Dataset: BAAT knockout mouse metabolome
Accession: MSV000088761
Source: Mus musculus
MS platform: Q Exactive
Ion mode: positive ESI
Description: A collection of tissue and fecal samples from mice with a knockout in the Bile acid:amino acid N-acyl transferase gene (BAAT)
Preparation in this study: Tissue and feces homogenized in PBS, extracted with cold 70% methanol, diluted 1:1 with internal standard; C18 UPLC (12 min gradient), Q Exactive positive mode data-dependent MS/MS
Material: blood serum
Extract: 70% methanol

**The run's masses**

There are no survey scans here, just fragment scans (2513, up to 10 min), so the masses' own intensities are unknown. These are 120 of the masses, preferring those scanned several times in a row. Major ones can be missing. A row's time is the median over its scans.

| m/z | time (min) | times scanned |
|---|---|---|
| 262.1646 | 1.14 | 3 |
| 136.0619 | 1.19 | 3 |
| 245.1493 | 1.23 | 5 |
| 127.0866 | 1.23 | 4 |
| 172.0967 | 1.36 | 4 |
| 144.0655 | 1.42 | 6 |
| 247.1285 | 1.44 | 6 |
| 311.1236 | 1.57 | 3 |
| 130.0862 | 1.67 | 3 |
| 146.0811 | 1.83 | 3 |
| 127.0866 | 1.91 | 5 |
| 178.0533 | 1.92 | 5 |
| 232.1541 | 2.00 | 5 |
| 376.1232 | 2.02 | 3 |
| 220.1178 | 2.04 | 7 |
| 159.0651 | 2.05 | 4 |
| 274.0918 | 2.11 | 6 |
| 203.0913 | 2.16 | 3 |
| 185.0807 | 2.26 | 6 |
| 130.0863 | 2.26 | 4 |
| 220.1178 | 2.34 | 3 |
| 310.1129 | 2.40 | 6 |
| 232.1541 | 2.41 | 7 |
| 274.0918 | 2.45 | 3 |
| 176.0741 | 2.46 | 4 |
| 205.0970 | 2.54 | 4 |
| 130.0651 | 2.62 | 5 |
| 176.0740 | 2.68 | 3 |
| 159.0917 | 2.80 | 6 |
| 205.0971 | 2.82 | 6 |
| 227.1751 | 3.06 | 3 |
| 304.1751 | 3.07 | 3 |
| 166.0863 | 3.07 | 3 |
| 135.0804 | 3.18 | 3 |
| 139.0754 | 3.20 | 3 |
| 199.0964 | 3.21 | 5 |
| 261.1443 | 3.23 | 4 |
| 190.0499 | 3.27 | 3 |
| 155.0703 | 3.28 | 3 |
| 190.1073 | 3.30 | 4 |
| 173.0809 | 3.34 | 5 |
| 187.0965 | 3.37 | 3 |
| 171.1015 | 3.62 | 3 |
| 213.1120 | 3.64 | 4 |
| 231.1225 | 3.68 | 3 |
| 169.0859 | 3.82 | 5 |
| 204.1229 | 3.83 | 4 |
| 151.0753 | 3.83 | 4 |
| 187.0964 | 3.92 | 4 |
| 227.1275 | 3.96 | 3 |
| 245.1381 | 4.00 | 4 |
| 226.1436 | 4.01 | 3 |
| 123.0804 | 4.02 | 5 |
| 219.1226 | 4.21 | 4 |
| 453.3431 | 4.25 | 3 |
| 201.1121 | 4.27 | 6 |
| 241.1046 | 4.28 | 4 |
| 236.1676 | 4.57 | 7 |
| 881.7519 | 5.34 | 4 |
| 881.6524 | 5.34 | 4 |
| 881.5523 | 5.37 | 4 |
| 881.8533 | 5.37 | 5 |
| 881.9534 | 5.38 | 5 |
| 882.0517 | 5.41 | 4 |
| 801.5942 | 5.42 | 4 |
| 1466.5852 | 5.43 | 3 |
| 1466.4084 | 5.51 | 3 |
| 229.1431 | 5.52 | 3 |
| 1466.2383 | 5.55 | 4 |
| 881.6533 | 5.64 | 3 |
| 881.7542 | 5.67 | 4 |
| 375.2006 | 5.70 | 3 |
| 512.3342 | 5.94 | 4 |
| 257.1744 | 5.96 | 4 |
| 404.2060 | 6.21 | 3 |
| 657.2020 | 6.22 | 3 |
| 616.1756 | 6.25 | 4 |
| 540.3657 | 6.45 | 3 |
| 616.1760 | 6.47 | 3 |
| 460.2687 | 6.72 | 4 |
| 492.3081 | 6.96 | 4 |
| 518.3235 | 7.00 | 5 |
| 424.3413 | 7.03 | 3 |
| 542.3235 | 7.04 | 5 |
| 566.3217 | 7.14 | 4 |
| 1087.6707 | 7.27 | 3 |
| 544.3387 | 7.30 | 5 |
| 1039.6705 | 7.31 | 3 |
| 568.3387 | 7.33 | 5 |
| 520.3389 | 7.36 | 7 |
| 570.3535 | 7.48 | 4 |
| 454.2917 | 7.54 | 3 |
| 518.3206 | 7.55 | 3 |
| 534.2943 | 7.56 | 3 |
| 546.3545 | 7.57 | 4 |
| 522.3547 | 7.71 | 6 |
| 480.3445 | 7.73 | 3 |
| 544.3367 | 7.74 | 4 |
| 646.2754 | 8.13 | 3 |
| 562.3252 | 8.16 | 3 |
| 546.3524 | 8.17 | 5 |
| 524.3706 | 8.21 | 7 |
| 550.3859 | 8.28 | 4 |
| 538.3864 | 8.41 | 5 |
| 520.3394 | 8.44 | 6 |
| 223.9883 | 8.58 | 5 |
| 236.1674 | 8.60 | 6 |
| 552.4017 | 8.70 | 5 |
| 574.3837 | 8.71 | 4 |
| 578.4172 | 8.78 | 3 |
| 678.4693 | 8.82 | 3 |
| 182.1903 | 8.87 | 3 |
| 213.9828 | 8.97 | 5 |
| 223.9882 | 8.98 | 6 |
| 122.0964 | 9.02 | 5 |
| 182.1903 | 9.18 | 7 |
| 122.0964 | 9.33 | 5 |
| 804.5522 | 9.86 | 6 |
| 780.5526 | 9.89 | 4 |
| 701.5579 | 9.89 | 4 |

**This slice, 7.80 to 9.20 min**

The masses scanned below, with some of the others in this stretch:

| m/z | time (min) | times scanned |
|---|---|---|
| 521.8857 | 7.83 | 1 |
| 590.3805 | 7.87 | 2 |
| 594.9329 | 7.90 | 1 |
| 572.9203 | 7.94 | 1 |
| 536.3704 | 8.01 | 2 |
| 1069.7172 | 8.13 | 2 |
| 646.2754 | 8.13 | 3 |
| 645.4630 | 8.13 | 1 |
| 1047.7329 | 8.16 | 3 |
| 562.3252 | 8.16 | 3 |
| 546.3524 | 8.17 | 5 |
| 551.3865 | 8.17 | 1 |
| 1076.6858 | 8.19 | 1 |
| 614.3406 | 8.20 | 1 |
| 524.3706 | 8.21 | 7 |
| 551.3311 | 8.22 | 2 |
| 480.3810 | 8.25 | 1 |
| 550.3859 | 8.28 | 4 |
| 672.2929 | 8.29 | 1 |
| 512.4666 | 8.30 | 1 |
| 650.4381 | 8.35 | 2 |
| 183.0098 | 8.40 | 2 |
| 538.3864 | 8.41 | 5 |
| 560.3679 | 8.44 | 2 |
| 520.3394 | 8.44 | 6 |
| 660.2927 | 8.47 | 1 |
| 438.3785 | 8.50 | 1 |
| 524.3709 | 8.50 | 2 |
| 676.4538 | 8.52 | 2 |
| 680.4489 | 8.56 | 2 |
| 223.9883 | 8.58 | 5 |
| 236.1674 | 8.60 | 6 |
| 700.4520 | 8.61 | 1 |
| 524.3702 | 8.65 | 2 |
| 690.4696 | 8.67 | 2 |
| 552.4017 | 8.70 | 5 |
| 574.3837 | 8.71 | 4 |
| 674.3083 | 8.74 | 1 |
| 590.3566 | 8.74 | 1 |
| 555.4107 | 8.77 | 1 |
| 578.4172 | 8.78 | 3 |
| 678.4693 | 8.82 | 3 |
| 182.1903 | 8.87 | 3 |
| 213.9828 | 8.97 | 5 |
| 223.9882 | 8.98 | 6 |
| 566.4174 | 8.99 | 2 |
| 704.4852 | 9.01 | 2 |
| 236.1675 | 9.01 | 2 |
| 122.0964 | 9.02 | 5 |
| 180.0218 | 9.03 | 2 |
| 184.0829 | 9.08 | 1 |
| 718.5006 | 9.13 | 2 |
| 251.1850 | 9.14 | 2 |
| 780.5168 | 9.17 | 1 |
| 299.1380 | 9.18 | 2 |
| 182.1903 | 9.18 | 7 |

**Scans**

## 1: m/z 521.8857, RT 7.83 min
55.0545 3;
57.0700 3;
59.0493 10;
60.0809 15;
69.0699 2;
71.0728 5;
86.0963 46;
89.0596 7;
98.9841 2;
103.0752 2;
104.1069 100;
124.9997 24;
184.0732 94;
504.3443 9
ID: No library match. Formula: undetermined. Fragments with one fitting formula: 104.1069 C5H14NO+, 89.0596 C4H9O2+, 86.0963 C5H12N+, 60.0809 C3H10N+, 59.0493 C3H7O+. Possible markers: 104.1069 (choline).

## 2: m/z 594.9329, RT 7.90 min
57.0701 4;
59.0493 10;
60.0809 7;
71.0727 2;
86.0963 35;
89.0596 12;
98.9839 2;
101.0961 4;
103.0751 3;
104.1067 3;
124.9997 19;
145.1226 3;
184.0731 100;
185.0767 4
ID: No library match. Formula: undetermined. Fragments with one fitting formula: 89.0596 C4H9O2+, 86.0963 C5H12N+, 60.0809 C3H10N+, 59.0493 C3H7O+.

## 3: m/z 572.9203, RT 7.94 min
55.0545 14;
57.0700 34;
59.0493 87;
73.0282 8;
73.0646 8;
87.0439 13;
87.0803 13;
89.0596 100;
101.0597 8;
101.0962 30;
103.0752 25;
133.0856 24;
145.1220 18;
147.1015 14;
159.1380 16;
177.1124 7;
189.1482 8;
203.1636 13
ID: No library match. Formula: undetermined. Fragments with one fitting formula: 159.1380 C9H19O2+, 147.1015 C7H15O3+, 145.1220 C8H17O2+, 133.0856 C6H13O3+, 103.0752 C5H11O2+, 101.0962 C6H13O+, 101.0597 C5H9O2+, 89.0596 C4H9O2+, 87.0803 C5H11O+, 87.0439 C4H7O2+, 73.0646 C4H9O+, 73.0282 C3H5O2+, 59.0493 C3H7O+, 57.0700 C4H9+, 55.0545 C4H7+. Possible markers: 133.0856 (polyethylene glycol unit), 89.0596 (polyethylene glycol unit).

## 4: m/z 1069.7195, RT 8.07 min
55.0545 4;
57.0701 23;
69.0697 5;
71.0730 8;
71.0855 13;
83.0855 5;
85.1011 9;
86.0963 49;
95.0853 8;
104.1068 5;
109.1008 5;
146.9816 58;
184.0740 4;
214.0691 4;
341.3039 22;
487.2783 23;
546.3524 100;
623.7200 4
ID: Ion formula C52H108N2NaO14P2+; adduct and structure open. Confidence 0.94. Likely class: Glycerophospholipids.
Peaks:
- 341.3039 = C21H41O3+
- 146.9816 = C2H5NaO4P+
- 109.1008 = C8H13+
- 104.1068 = C5H14NO+
- 95.0853 = C7H11+
- 86.0963 = C5H12N+
- 85.1011 = C6H13+
- 83.0855 = C6H11+
- 71.0855 = C5H11+
- 69.0697 = C5H9+
- 57.0701 = C4H9+
- 55.0545 = C4H7+

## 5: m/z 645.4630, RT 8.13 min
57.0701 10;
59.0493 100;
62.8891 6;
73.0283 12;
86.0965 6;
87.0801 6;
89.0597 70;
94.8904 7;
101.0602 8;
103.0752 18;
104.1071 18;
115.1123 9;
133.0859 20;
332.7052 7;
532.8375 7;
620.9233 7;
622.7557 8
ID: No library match. Formula: undetermined. Fragments with one fitting formula: 133.0859 C6H13O3+, 104.1071 C5H14NO+, 103.0752 C5H11O2+, 89.0597 C4H9O2+, 87.0801 C5H11O+, 86.0965 C5H12N+, 73.0283 C3H5O2+, 59.0493 C3H7O+, 57.0701 C4H9+. Possible markers: 133.0859 (polyethylene glycol unit), 104.1071 (choline), 89.0597 (polyethylene glycol unit).

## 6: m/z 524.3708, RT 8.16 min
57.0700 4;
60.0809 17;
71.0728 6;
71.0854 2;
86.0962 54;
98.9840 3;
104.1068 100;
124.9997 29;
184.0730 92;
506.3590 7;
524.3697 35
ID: lysophosphatidylcholine; LPC 18:0; C26H54NO7P; [M+H]+.
Peaks:
- 524.3697 = C26H55NO7P+ (precursor)
- 506.3590 = C26H53NO6P+ loss of H2O
- 184.0730 = C5H15NO4P+
- 124.9997 = C2H6O4P+
- 104.1068 = C5H14NO+
- 86.0962 = C5H12N+
- 60.0809 = C3H10N+

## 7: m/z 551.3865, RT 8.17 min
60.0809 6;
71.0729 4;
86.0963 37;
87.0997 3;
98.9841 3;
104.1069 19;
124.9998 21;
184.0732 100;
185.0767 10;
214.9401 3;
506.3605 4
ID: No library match. Formula: undetermined. Fragments with one fitting formula: 104.1069 C5H14NO+, 86.0963 C5H12N+, 60.0809 C3H10N+. Possible markers: 104.1069 (choline).

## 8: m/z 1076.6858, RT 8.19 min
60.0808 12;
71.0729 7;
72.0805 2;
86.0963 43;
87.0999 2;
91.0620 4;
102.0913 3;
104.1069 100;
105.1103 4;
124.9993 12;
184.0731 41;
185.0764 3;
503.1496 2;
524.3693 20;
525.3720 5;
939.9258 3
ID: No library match. Formula: undetermined. Fragments with one fitting formula: 104.1069 C5H14NO+, 86.0963 C5H12N+, 60.0808 C3H10N+. Possible markers: 104.1069 (choline).

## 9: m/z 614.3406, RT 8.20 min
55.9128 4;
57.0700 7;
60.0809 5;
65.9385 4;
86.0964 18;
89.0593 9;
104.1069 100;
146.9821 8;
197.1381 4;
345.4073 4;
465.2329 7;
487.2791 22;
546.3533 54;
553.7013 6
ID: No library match. Formula: undetermined. Fragments with one fitting formula: 104.1069 C5H14NO+, 89.0593 C4H9O2+, 86.0964 C5H12N+, 57.0700 C4H9+. Possible markers: 104.1069 (choline), 86.0964 (leucine or isoleucine immonium).

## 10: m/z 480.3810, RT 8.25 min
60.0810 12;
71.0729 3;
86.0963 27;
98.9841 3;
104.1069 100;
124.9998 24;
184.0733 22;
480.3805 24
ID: Tentatively 2-hydroxyicosyl 2-(trimethylazaniumyl)ethyl phosphate, CCCCCCCCCCCCCCCCCCC(O)COP(=O)([O-])OCC[N+](C)(C)C or a related isomer (C25H54NO5P, [M+H]+). Confidence 0.51.
Candidates, with the chance of each:
- 2-hydroxyicosyl 2-(trimethylazaniumyl)ethyl phosphate, CCCCCCCCCCCCCCCCCCC(O)COP(=O)([O-])OCC[N+](C)(C)C as [M+H]+ (38%)
- CCCCCCCCCCCCCCCCOCC(CP(=O)(O)OCC[N+](C)(C)C)OC as [M+H]+ (6%)
- CCCCCCCCCCCCCCCCCC(CO)COP(=O)(O)OCC[N+](C)(C)C as [M+H]+ (5%)
- CC(C)CCCCCCCCCCCCCCC(CO)COP(=O)(O)OCC[N+](C)(C)C as [M+H]+ (3%)
- CCCCCCCCCCCCCCCCCC(COP(=O)([O-])OCC[N+](C)(C)C)OC as [M+H]+ (in silico) (3%)
- other (45%)
Peaks:
- 480.3805 = C25H55NO5P+ (precursor)
- 184.0733 = C5H15NO4P+
- 124.9998 = C2H6O4P+
- 104.1069 = C5H14NO+
- 86.0963 = C5H12N+
- 60.0810 = C3H10N+

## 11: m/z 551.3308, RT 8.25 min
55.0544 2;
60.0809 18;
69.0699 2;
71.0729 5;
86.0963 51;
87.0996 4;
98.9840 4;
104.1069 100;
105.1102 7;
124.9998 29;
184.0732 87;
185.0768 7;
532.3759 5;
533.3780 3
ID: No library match. Formula: undetermined. Fragments with one fitting formula: 104.1069 C5H14NO+, 86.0963 C5H12N+, 60.0809 C3H10N+. Possible markers: 104.1069 (choline).

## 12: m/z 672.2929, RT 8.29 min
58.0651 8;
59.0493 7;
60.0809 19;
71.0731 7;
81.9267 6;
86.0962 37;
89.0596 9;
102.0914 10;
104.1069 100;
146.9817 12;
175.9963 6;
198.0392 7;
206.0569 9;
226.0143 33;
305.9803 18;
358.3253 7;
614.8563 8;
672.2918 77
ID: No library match. Formula: undetermined. Fragments with one fitting formula: 104.1069 C5H14NO+, 102.0914 C5H12NO+, 89.0596 C4H9O2+, 86.0962 C5H12N+, 60.0809 C3H10N+, 59.0493 C3H7O+, 58.0651 C3H8N+. Possible markers: 104.1069 (choline), 86.0962 (leucine or isoleucine immonium).

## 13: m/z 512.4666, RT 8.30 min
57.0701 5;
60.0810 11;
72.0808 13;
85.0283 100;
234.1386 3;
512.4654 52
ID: Ion formula C31H62NO4+; adduct and structure open. Confidence 0.96. Likely class: Fatty Acyls. A better scan would help confirm this.
Peaks:
- 512.4654 = C31H62NO4+ (precursor)
- 85.0283 = C4H5O2+
- 72.0808 = C4H10N+
- 60.0810 = C3H10N+
- 57.0701 = C4H9+

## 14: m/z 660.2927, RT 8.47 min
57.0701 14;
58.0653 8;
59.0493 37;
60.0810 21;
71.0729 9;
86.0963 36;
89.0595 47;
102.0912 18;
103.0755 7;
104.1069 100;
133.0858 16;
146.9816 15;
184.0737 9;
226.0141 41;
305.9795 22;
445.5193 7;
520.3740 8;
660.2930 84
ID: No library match. Formula: undetermined. Fragments with one fitting formula: 133.0858 C6H13O3+, 104.1069 C5H14NO+, 103.0755 C5H11O2+, 102.0912 C5H12NO+, 89.0595 C4H9O2+, 86.0963 C5H12N+, 60.0810 C3H10N+, 59.0493 C3H7O+, 58.0653 C3H8N+, 57.0701 C4H9+. Possible markers: 133.0858 (polyethylene glycol unit), 104.1069 (choline), 89.0595 (polyethylene glycol unit).

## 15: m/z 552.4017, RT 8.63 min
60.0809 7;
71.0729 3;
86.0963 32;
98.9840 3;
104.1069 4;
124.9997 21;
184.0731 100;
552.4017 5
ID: LPC 20:0, C28H58NO7P, [M+H]+; lysophosphatidylcholine by its class-specific fragments.
Peaks:
- 552.4017 = C28H59NO7P+ (precursor)
- 184.0731 = C5H15NO4P+
- 124.9997 = C2H6O4P+
- 104.1069 = C5H14NO+
- 86.0963 = C5H12N+
- 60.0809 = C3H10N+

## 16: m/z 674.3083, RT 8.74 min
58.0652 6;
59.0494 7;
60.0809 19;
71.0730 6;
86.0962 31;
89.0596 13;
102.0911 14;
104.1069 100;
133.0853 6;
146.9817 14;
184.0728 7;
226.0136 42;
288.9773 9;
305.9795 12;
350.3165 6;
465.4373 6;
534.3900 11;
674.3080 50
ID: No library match. Formula: undetermined. Fragments with one fitting formula: 133.0853 C6H13O3+, 104.1069 C5H14NO+, 102.0911 C5H12NO+, 89.0596 C4H9O2+, 86.0962 C5H12N+, 60.0809 C3H10N+, 59.0494 C3H7O+, 58.0652 C3H8N+. Possible markers: 104.1069 (choline).

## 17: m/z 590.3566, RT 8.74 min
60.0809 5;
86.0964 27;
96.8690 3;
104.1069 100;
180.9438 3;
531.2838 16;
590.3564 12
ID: Comes out with scan 15, and together they fit one molecule, C28H58NO7P, as [M+H]+ there and [M+K]+ here. The ion is then C28H58KNO7P+.
Peaks:
- 590.3564 = C28H58KNO7P+ (precursor)
- 531.2838 = C25H49KO7P+ loss of C3H9N
- 104.1069 = C5H14NO+
- 86.0964 = C5H12N+
- 60.0809 = C3H10N+

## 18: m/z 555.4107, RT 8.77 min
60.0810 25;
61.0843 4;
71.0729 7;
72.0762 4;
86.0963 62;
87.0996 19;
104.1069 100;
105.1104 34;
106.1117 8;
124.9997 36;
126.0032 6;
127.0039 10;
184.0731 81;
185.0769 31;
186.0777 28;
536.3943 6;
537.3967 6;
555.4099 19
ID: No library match. Formula: undetermined. Fragments with one fitting formula: 104.1069 C5H14NO+, 86.0963 C5H12N+, 60.0810 C3H10N+. Possible markers: 104.1069 (choline).

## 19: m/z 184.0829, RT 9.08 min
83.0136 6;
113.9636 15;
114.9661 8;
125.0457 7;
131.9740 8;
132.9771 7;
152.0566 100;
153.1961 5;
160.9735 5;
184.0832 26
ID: Ion C6H10N5O2+, likely [M+H]+ of C6H9N5O2; structure open. Confidence 0.72.
Peaks:
- 184.0832 = C6H10N5O2+ (precursor)
- 152.0566 = C5H6N5O+ loss of CH4O
- 125.0457 = C4H5N4O+ loss of C2H5NO

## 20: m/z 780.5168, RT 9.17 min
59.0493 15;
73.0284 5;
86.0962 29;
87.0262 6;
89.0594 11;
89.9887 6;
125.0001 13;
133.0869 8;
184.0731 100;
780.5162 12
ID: Best ion formula, uncertain: C41H76NNaO9P+. Another ion of the same compound would help confirm this. Confidence 0.62.
Peaks:
- 780.5162 = C41H76NNaO9P+ (precursor)
- 86.0962 = C5H12N+
- 73.0284 = C3H5O2+
- 59.0493 = C3H7O+

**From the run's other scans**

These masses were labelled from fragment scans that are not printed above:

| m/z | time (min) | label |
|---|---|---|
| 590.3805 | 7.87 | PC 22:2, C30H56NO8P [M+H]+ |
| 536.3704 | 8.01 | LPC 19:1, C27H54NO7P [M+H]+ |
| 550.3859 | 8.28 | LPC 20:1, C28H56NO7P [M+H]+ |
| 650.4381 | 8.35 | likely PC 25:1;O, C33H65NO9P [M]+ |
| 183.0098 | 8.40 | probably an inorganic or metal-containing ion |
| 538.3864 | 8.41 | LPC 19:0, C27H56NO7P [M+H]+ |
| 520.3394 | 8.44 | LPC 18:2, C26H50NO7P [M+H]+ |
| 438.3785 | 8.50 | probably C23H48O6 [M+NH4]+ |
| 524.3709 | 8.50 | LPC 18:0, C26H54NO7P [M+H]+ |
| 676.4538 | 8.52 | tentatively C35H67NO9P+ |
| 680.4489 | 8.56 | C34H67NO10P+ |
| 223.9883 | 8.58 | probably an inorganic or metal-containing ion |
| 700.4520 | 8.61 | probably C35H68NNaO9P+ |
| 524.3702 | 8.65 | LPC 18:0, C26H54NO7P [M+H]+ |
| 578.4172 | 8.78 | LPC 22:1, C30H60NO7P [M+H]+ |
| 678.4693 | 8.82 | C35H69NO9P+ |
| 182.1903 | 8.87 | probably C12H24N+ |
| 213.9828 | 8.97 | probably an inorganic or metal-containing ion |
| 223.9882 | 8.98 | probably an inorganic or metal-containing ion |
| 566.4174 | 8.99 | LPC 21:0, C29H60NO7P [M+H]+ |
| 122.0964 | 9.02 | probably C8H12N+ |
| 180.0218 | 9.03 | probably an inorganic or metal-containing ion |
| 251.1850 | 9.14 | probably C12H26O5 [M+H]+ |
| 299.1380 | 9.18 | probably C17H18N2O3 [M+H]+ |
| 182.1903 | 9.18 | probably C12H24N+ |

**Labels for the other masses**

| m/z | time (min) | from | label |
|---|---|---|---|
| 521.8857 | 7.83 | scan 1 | unknown |
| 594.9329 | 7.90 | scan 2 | unknown |
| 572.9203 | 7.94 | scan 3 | unknown |
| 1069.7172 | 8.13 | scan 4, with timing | probably [2M+Na]+ of the molecule that gives 524.3706 (LPC 18:0) |
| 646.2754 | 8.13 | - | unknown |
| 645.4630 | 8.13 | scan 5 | unknown |
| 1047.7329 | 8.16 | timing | probably [2M+H]+ of the molecule that gives 524.3706 (LPC 18:0) |
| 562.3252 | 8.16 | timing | probably [M+K]+ of the molecule that gives 524.3706 (LPC 18:0) |
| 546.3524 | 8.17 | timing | probably [M+Na]+ of the molecule that gives 524.3706 (LPC 18:0) |
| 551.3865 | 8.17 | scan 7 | unknown |
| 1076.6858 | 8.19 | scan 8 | unknown |
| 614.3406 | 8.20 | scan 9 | unknown |
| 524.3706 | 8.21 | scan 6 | LPC 18:0, C26H54NO7P [M+H]+ |
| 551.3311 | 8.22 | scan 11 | unknown |
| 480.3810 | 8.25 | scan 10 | tentatively 2-hydroxyicosyl 2-(trimethylazaniumyl)ethyl phosphate or an isomer, C25H54NO5P [M+H]+ |
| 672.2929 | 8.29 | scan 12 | unknown |
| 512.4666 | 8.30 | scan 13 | probably C31H62NO4+ |
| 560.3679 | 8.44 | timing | probably [M+Na]+ of the molecule that gives 538.3864 (LPC 19:0) |
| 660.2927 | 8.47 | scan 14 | unknown |
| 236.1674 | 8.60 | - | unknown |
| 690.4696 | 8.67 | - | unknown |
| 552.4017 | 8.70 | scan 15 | LPC 20:0, C28H58NO7P [M+H]+ |
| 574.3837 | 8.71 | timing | probably [M+Na]+ of the molecule that gives 552.4017 (LPC 20:0) |
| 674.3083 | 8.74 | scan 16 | unknown |
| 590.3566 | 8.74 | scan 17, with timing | probably [M+K]+ of the molecule that gives 552.4017 (LPC 20:0) |
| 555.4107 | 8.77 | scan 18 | unknown |
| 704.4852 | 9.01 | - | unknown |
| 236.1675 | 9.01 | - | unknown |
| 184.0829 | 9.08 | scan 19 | probably C6H9N5O2 [M+H]+ |
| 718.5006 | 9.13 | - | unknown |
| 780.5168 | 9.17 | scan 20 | tentatively C41H76NNaO9P+ |

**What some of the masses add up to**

- At 8.21 min, 5 masses probably come from one molecule, LPC 18:0 (C26H54NO7P): 524.3706 [M+H]+, 546.3524 [M+Na]+, 562.3252 [M+K]+, 1047.7329 [2M+H]+ and 1069.7172 [2M+Na]+.
- At 8.41 min, 2 masses probably come from one molecule, LPC 19:0 (C27H56NO7P): 538.3864 [M+H]+ and 560.3679 [M+Na]+.
- At 8.70 min, 3 masses probably come from one molecule, LPC 20:0 (C28H58NO7P): 552.4017 [M+H]+, 574.3837 [M+Na]+ and 590.3566 [M+K]+.